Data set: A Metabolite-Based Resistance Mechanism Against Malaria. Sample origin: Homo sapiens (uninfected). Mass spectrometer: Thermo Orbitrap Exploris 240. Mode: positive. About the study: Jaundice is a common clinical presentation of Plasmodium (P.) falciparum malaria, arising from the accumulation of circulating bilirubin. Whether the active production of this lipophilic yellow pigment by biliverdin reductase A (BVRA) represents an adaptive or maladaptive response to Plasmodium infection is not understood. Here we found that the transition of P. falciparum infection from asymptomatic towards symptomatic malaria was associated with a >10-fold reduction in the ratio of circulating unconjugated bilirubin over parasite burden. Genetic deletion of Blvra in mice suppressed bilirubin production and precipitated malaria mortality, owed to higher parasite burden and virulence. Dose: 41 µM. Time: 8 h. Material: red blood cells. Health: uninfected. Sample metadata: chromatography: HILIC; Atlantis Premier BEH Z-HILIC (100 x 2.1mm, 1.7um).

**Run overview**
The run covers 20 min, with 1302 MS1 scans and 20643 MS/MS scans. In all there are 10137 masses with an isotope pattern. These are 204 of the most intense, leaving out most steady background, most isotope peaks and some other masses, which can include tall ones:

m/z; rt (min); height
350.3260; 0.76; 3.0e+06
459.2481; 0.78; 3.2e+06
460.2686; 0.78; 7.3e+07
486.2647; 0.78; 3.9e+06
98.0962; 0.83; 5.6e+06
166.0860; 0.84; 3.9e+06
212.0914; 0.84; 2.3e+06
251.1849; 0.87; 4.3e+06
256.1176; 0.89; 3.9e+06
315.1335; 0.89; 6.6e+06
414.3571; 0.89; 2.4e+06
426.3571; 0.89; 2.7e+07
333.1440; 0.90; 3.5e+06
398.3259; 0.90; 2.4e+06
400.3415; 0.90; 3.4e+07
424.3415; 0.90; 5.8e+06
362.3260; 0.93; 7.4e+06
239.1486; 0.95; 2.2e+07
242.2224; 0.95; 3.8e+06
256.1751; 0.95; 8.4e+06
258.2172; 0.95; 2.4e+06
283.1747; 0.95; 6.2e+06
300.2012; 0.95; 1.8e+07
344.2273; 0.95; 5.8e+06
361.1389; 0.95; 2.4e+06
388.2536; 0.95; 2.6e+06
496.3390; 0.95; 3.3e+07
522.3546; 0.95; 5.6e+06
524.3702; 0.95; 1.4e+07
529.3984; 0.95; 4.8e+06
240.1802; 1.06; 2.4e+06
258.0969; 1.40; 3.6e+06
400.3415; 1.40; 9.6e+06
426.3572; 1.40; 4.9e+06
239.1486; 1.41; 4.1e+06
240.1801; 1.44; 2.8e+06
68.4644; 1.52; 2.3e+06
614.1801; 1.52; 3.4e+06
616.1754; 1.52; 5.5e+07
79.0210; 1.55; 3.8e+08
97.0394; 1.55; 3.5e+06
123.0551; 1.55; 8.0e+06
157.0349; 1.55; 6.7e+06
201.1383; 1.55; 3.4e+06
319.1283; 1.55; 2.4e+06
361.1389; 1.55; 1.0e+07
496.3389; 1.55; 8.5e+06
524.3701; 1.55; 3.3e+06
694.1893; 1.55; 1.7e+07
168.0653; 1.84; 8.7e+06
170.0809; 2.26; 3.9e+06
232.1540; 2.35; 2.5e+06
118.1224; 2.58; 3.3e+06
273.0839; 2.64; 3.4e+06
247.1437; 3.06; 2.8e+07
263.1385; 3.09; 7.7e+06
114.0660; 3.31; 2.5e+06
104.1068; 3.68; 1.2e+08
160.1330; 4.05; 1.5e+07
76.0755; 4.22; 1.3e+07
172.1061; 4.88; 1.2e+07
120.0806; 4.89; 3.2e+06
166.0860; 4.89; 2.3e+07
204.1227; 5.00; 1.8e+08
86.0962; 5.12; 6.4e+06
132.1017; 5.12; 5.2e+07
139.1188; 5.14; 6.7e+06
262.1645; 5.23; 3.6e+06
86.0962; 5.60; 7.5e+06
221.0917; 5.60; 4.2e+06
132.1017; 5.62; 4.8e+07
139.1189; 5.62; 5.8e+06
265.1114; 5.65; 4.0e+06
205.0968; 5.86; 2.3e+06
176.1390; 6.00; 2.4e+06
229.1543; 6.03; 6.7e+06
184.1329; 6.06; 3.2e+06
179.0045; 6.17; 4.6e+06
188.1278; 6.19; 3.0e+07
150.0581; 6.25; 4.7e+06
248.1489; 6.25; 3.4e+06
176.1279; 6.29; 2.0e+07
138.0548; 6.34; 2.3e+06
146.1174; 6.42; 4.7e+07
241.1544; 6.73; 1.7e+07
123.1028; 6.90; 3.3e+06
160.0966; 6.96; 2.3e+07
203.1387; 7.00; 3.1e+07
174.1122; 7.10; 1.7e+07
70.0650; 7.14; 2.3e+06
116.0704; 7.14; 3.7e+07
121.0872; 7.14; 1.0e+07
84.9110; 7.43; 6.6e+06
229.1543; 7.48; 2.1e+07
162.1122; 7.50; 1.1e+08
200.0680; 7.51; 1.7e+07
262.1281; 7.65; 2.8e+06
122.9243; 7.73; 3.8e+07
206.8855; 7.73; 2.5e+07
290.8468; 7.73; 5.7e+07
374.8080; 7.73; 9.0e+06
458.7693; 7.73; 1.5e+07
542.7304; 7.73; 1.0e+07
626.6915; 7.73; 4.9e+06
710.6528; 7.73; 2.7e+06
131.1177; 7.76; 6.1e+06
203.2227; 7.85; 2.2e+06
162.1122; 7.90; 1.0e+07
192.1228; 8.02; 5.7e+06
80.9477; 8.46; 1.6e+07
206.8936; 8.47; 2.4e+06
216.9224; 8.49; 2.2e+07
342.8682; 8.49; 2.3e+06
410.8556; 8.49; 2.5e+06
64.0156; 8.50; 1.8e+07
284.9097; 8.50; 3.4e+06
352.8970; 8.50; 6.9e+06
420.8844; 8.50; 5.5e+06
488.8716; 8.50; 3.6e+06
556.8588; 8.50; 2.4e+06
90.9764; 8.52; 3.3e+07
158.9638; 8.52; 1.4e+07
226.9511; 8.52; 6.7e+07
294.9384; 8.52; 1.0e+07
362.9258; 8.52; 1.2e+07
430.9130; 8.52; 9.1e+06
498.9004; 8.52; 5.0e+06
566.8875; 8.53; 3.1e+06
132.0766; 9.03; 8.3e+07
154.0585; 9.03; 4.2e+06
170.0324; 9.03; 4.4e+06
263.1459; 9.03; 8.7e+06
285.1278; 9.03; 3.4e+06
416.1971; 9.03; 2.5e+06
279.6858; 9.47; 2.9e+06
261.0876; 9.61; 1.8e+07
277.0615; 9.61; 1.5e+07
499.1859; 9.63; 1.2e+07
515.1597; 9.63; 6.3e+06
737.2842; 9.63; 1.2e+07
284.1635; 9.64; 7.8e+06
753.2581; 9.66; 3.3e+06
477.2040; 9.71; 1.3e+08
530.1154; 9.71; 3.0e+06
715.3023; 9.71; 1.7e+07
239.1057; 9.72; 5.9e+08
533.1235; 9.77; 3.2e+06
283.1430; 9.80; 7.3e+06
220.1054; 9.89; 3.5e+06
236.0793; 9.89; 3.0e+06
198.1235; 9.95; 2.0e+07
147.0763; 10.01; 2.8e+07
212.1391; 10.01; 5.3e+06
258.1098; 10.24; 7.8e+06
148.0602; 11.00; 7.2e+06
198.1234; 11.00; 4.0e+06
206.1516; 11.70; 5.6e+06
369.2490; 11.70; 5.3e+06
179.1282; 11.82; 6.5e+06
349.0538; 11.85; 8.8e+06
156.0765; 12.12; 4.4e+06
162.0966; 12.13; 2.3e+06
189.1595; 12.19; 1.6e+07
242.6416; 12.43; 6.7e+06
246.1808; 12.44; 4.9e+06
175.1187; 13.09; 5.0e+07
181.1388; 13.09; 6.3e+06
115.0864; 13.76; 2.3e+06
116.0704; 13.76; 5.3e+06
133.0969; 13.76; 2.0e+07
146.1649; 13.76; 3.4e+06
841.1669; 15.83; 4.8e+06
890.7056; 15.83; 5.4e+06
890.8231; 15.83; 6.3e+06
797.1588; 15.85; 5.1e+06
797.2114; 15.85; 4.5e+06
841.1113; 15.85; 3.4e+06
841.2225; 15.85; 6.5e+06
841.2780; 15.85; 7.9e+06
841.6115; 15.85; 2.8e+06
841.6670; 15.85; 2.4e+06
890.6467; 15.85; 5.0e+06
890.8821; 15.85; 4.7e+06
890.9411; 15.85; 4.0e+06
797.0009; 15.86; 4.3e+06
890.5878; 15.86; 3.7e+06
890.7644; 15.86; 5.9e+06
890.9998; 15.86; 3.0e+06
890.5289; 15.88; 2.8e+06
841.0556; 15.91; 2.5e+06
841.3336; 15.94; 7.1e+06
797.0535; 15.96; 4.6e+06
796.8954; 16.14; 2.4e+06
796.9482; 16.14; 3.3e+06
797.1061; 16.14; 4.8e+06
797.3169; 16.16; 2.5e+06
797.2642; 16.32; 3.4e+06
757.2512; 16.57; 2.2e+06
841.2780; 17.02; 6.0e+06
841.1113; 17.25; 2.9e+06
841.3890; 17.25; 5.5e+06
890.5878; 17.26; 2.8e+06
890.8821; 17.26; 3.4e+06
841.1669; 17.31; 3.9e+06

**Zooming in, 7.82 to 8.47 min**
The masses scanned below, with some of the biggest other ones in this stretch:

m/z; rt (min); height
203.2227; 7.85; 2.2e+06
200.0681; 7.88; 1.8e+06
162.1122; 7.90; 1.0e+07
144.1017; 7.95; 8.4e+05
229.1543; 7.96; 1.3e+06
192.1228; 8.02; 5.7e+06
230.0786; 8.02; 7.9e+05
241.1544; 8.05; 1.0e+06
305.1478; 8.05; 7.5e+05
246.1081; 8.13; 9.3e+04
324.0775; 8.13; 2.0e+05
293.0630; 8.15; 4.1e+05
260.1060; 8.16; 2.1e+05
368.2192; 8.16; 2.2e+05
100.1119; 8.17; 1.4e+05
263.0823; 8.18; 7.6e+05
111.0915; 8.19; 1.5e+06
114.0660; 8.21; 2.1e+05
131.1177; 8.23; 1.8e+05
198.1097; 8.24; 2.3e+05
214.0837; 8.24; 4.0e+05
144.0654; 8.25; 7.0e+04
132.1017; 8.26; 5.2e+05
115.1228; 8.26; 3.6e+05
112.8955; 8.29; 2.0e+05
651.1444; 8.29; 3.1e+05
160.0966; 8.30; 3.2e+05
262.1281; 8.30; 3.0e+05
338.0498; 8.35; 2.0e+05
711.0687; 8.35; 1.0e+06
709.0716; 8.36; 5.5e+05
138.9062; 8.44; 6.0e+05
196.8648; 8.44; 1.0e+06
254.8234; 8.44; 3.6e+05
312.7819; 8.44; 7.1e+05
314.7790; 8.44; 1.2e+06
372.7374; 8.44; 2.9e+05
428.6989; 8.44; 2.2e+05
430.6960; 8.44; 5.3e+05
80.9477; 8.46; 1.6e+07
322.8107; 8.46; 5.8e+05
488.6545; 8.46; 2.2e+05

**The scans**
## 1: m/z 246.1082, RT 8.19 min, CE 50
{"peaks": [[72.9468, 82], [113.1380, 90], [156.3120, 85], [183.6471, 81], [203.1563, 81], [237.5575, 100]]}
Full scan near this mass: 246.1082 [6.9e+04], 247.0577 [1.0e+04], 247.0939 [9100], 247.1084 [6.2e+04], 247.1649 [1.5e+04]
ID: Tentative composition C9H16N3O5+. This ion alone may not settle the call. Much of the strong signal is not assigned to this ion.

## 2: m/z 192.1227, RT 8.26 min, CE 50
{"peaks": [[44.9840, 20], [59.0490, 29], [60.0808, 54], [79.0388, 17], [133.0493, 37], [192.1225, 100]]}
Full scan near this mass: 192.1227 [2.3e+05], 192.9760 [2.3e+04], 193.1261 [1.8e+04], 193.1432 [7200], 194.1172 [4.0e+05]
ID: Likely formula C8H17NO4 ([M+H]+, ion C8H18NO4+). (p = 0.76).
Peak formulas, by exact mass: 59.0490 C3H7O+ loss of C5H11NO3 | 60.0808 C3H10N+ loss of C5H8O4 | 79.0388 C2H7O3+ loss of C6H11NO | 133.0493 C5H9O4+ loss of C3H9N | 192.1225 C8H18NO4+ (precursor)

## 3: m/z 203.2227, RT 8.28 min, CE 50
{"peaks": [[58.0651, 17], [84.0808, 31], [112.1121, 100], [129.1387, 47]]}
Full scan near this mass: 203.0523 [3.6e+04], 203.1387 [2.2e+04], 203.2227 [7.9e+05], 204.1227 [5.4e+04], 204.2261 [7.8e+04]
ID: [M+H]+ of C10H26N4: Spermine, NCCCNCCCCNCCCN. Much of the strong signal is not assigned to this ion.

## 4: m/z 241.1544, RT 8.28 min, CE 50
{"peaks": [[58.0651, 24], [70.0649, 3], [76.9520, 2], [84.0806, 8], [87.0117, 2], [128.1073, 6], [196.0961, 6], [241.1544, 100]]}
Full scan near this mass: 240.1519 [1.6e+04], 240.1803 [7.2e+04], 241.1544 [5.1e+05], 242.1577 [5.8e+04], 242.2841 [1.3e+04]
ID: The ion is C12H21N2O3+. (p = 1.00). Likely class: Carboxylic acids and derivatives.
Peak formulas, by exact mass: 58.0651 C3H8N+ loss of C9H13NO3 | 70.0649 C4H8N+ loss of C8H13NO3 | 84.0806 C5H10N+ loss of C7H11NO3 | 128.1073 C7H14NO+ loss of C5H7NO2 | 196.0961 C10H14NO3+ loss of C2H7N | 241.1544 C12H21N2O3+ (precursor)

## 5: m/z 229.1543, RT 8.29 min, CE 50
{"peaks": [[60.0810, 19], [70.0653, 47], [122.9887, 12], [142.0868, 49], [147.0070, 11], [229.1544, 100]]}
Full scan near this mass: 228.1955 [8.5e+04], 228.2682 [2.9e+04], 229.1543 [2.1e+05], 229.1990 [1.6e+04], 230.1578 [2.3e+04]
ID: The ion is C11H21N2O3+. (p = 0.96).
Peak formulas, by exact mass: 60.0810 C3H10N+ loss of C8H11NO3 | 70.0653 C4H8N+ loss of C7H13NO3 | 142.0868 C7H12NO2+ loss of C4H9NO | 229.1544 C11H21N2O3+ (precursor)
Ranked candidates for C11H20N2O3 [M+H]+: Tmap, CC(C(=O)N1CCCC1C(=O)[O-])[N+](C)(C)C 9% | CC(C)NC(=O)C1CCCN1C(=O)C(C)O 3% | other 88%

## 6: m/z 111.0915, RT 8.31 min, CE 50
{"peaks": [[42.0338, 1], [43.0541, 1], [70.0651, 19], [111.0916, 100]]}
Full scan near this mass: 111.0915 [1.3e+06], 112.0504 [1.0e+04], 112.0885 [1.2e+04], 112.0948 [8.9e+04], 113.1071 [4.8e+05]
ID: The ion is C6H11N2+. (p = 0.99).
Peak formulas, by exact mass: 42.0338 C2H4N+ loss of C4H7N | 43.0541 C3H7+ loss of C3H4N2 | 70.0651 C4H8N+ loss of C2H3N | 111.0916 C6H11N2+ (precursor)

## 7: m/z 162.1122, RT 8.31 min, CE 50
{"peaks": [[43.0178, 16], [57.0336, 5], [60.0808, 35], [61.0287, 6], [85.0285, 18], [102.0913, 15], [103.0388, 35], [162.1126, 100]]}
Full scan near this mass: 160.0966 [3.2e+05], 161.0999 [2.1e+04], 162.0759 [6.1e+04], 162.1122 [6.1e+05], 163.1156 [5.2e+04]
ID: The ion is C7H16NO3+. (p = 1.00).
Peak formulas, by exact mass: 43.0178 C2H3O+ loss of C5H13NO2 | 57.0336 C3H5O+ loss of C4H11NO2 | 60.0808 C3H10N+ loss of C4H6O3 | 61.0287 C2H5O2+ loss of C5H11NO | 85.0285 C4H5O2+ | 102.0913 C5H12NO+ loss of C2H4O2 | 103.0388 C4H7O3+ loss of C3H9N | 162.1126 C7H16NO3+ (precursor)

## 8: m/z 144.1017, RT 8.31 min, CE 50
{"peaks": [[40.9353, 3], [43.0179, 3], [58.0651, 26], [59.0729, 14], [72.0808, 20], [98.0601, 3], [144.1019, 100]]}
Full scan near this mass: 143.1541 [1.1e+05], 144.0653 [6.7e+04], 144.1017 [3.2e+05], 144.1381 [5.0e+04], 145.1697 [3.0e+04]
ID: The ion is C7H14NO2+. (p = 1.00).
Peak formulas, by exact mass: 43.0179 C2H3O+ loss of C5H11NO | 58.0651 C3H8N+ loss of C4H6O2 | 72.0808 C4H10N+ loss of C3H4O2 | 98.0601 C5H8NO+ loss of C2H6O | 144.1019 C7H14NO2+ (precursor)

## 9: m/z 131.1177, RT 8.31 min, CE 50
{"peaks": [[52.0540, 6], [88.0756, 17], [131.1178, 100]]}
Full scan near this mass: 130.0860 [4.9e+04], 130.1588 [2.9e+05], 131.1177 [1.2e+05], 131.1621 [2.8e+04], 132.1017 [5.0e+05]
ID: The ion is C6H15N2O+. This scan alone may not settle the call. (p = 0.98).
Peak formulas, by exact mass: 88.0756 C4H10NO+ loss of C2H5N | 131.1178 C6H15N2O+ (precursor)

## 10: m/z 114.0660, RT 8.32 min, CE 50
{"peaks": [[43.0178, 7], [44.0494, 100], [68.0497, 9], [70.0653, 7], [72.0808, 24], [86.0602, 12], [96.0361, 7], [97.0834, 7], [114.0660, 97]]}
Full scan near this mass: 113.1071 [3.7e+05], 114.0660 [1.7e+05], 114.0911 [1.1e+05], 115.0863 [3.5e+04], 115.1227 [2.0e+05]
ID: Likely Creatinine, CN1CC(=O)NC1=N (C4H7N3O, [M+H]+). (p = 0.85) The spectrum may be mixed.
Peak formulas, by exact mass: 43.0178 C2H3O+ loss of C2H5N3 | 44.0494 C2H6N+ loss of C2H2N2O | 114.0660 C4H8N3O+ (precursor)
Ranked candidates for C4H7N3O [M+H]+: Creatinine, CN1CC(=O)NC1=N 85% | other 15%

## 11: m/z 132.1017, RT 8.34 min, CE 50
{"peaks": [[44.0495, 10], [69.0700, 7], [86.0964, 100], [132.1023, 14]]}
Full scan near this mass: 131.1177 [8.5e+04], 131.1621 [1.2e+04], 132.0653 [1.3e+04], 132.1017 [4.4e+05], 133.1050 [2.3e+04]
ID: Likely Leucine, CC(C)CC(N)C(=O)O or a close isomer (C6H13NO2, [M+H]+). (p = 0.82).
Peak formulas, by exact mass: 44.0495 C2H6N+ loss of C4H8O2 | 69.0700 C5H9+ loss of CH5NO2 | 86.0964 C5H12N+ loss of CH2O2 | 132.1023 C6H14NO2+ (precursor)

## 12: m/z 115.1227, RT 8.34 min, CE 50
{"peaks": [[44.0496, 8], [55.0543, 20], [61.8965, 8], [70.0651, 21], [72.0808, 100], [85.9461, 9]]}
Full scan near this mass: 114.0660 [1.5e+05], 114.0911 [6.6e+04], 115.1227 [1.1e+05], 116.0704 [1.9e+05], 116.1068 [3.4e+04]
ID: Likely formula C6H14N2 ([M+H]+, ion C6H15N2+). (p = 0.73).
Peak formulas, by exact mass: 44.0496 C2H6N+ loss of C4H9N | 55.0543 C4H7+ loss of C2H8N2 | 70.0651 C4H8N+ loss of C2H7N | 72.0808 C4H10N+ loss of C2H5N
Ranked candidates for C6H14N2 [M+H]+: 2,4,5-trimethylimidazolidine, CC1NC(C)C(C)N1 5% | 2-methyl-1,3-diazepane, CC1NCCCCN1 4% | N'-ethenylbutane-1,4-diamine, C=CNCCCCN 4% | 2-(aziridin-1-yl)-2-methylpropan-1-amine, CC(C)(CN)N1CC1 3% | other 84%

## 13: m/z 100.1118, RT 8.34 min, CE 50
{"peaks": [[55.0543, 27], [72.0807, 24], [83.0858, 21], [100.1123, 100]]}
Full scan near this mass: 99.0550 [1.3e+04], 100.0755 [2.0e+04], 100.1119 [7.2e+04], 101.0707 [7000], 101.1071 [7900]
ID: Likely formula C6H13N ([M+H]+, ion C6H14N+). (p = 0.88).
Peak formulas, by exact mass: 55.0543 C4H7+ loss of C2H7N | 72.0807 C4H10N+ loss of C2H4 | 83.0858 C6H11+ loss of NH3 | 100.1123 C6H14N+ (precursor)
Ranked candidates for C6H13N [M+H]+: Cyclohexylamine, NC1CCCCC1 12% | 2,2,3,3-tetramethylaziridine, CC1(C)NC1(C)C 4% | other 84%

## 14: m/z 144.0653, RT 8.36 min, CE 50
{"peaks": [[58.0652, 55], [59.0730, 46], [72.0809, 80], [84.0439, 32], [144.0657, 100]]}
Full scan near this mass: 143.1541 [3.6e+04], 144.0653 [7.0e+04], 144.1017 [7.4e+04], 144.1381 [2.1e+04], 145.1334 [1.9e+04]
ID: The ion is C6H10NO3+. (p = 0.97).
Peak formulas, by exact mass: 58.0652 C3H8N+ loss of C3H2O3 | 72.0809 C4H10N+ loss of C2O3 | 84.0439 C4H6NO+ loss of C2H4O2 | 144.0657 C6H10NO3+ (precursor)
Ranked candidates: C[N+](C)(C)C(=C=O)C(=O)O as [M]+ (in silico) 10% | C[N+](C)(C)C1C(=O)OC1=O as [M]+ (in silico) 4% | dicarboxymethyl(trimethyl)azanium, C[N+](C)(C)C(C(=O)[O-])C(=O)O as [M+H-H2O]+ 3% | other 83%

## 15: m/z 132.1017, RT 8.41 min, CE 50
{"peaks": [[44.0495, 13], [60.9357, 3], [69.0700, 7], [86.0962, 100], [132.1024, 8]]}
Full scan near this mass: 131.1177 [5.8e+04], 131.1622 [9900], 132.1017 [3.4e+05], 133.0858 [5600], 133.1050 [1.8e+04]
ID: Likely Leucine, CC(C)CC(N)C(=O)O or a close isomer (C6H13NO2, [M+H]+). (p = 0.82). Likely class: Carboxylic acids and derivatives.
Peak formulas, by exact mass: 44.0495 C2H6N+ loss of C4H8O2 | 69.0700 C5H9+ loss of CH5NO2 | 86.0962 C5H12N+ loss of CH2O2 | 132.1024 C6H14NO2+ (precursor)

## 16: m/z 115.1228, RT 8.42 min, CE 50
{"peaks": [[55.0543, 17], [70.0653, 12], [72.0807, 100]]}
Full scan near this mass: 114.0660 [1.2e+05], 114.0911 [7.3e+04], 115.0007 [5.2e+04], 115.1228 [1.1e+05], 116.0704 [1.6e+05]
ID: Likely formula C6H14N2 ([M+H]+, ion C6H15N2+). (p = 0.74).
Peak formulas, by exact mass: 55.0543 C4H7+ loss of C2H8N2 | 70.0653 C4H8N+ loss of C2H7N | 72.0807 C4H10N+ loss of C2H5N
Ranked candidates for C6H14N2 [M+H]+: 2,4,5-trimethylimidazolidine, CC1NC(C)C(C)N1 5% | 2-methyl-1,3-diazepane, CC1NCCCCN1 4% | N'-ethenylbutane-1,4-diamine, C=CNCCCCN 4% | 2-(aziridin-1-yl)-2-methylpropan-1-amine, CC(C)(CN)N1CC1 3% | other 84%

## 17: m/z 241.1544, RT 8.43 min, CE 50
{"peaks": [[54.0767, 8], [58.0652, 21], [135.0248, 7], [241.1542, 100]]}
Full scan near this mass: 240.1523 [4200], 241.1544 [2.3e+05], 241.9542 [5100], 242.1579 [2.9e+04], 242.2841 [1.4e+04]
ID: Tentative composition C12H21N2O3+. (p = 0.89).
Peak formulas, by exact mass: 58.0652 C3H8N+ loss of C9H13NO3 | 241.1542 C12H21N2O3+ (precursor)

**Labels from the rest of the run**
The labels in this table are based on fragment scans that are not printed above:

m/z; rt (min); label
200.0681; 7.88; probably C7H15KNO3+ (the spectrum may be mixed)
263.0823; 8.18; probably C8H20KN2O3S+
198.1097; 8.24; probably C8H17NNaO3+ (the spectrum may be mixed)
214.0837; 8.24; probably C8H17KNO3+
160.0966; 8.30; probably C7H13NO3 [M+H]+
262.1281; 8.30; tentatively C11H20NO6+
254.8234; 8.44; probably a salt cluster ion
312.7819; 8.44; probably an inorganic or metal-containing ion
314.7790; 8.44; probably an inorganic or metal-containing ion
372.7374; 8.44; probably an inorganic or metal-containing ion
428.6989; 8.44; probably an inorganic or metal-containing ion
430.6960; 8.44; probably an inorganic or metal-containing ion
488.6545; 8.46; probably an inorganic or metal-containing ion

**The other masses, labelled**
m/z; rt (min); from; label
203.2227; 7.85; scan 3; likely Spermine, C10H26N4 [M+H]+ (the spectrum may be mixed)
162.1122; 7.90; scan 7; C7H16NO3+
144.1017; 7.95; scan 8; C7H14NO2+
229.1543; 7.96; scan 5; C11H21N2O3+
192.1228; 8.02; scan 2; probably C8H17NO4 [M+H]+
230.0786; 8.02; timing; probably [M+K]+ of the molecule that gives 192.1228 (C8H17NO4)
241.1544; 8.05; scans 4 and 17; C12H21N2O3+
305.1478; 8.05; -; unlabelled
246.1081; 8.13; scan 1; tentatively C9H16N3O5+ (the spectrum may be mixed)
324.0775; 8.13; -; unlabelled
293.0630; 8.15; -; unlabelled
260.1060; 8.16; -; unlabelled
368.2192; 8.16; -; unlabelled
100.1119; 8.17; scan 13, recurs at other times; probably C6H13N [M+H]+ (perhaps background, or a peak's tail)
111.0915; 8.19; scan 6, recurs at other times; C6H11N2+ (perhaps background, or a peak's tail)
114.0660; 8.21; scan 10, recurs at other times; likely Creatinine, C4H7N3O [M+H]+ (the spectrum may be mixed) (perhaps background, or a peak's tail)
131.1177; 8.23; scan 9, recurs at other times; probably C6H15N2O+ (perhaps background, or a peak's tail)
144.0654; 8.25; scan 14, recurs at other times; C6H10NO3+ (perhaps background, or a peak's tail)
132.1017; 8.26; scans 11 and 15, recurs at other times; likely Leucine or an isomer, C6H13NO2 [M+H]+ (perhaps background, or a peak's tail)
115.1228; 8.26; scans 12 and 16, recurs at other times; probably C6H14N2 [M+H]+ (perhaps background, or a peak's tail)
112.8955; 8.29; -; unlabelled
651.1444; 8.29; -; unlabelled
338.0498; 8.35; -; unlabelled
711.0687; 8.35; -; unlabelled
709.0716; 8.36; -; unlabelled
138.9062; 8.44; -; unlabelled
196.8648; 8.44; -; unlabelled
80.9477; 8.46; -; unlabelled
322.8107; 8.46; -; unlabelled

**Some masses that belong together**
- At 8.02 min, 2 masses probably come from one molecule, C8H17NO4: 192.1228 [M+H]+ and 230.0786 [M+K]+.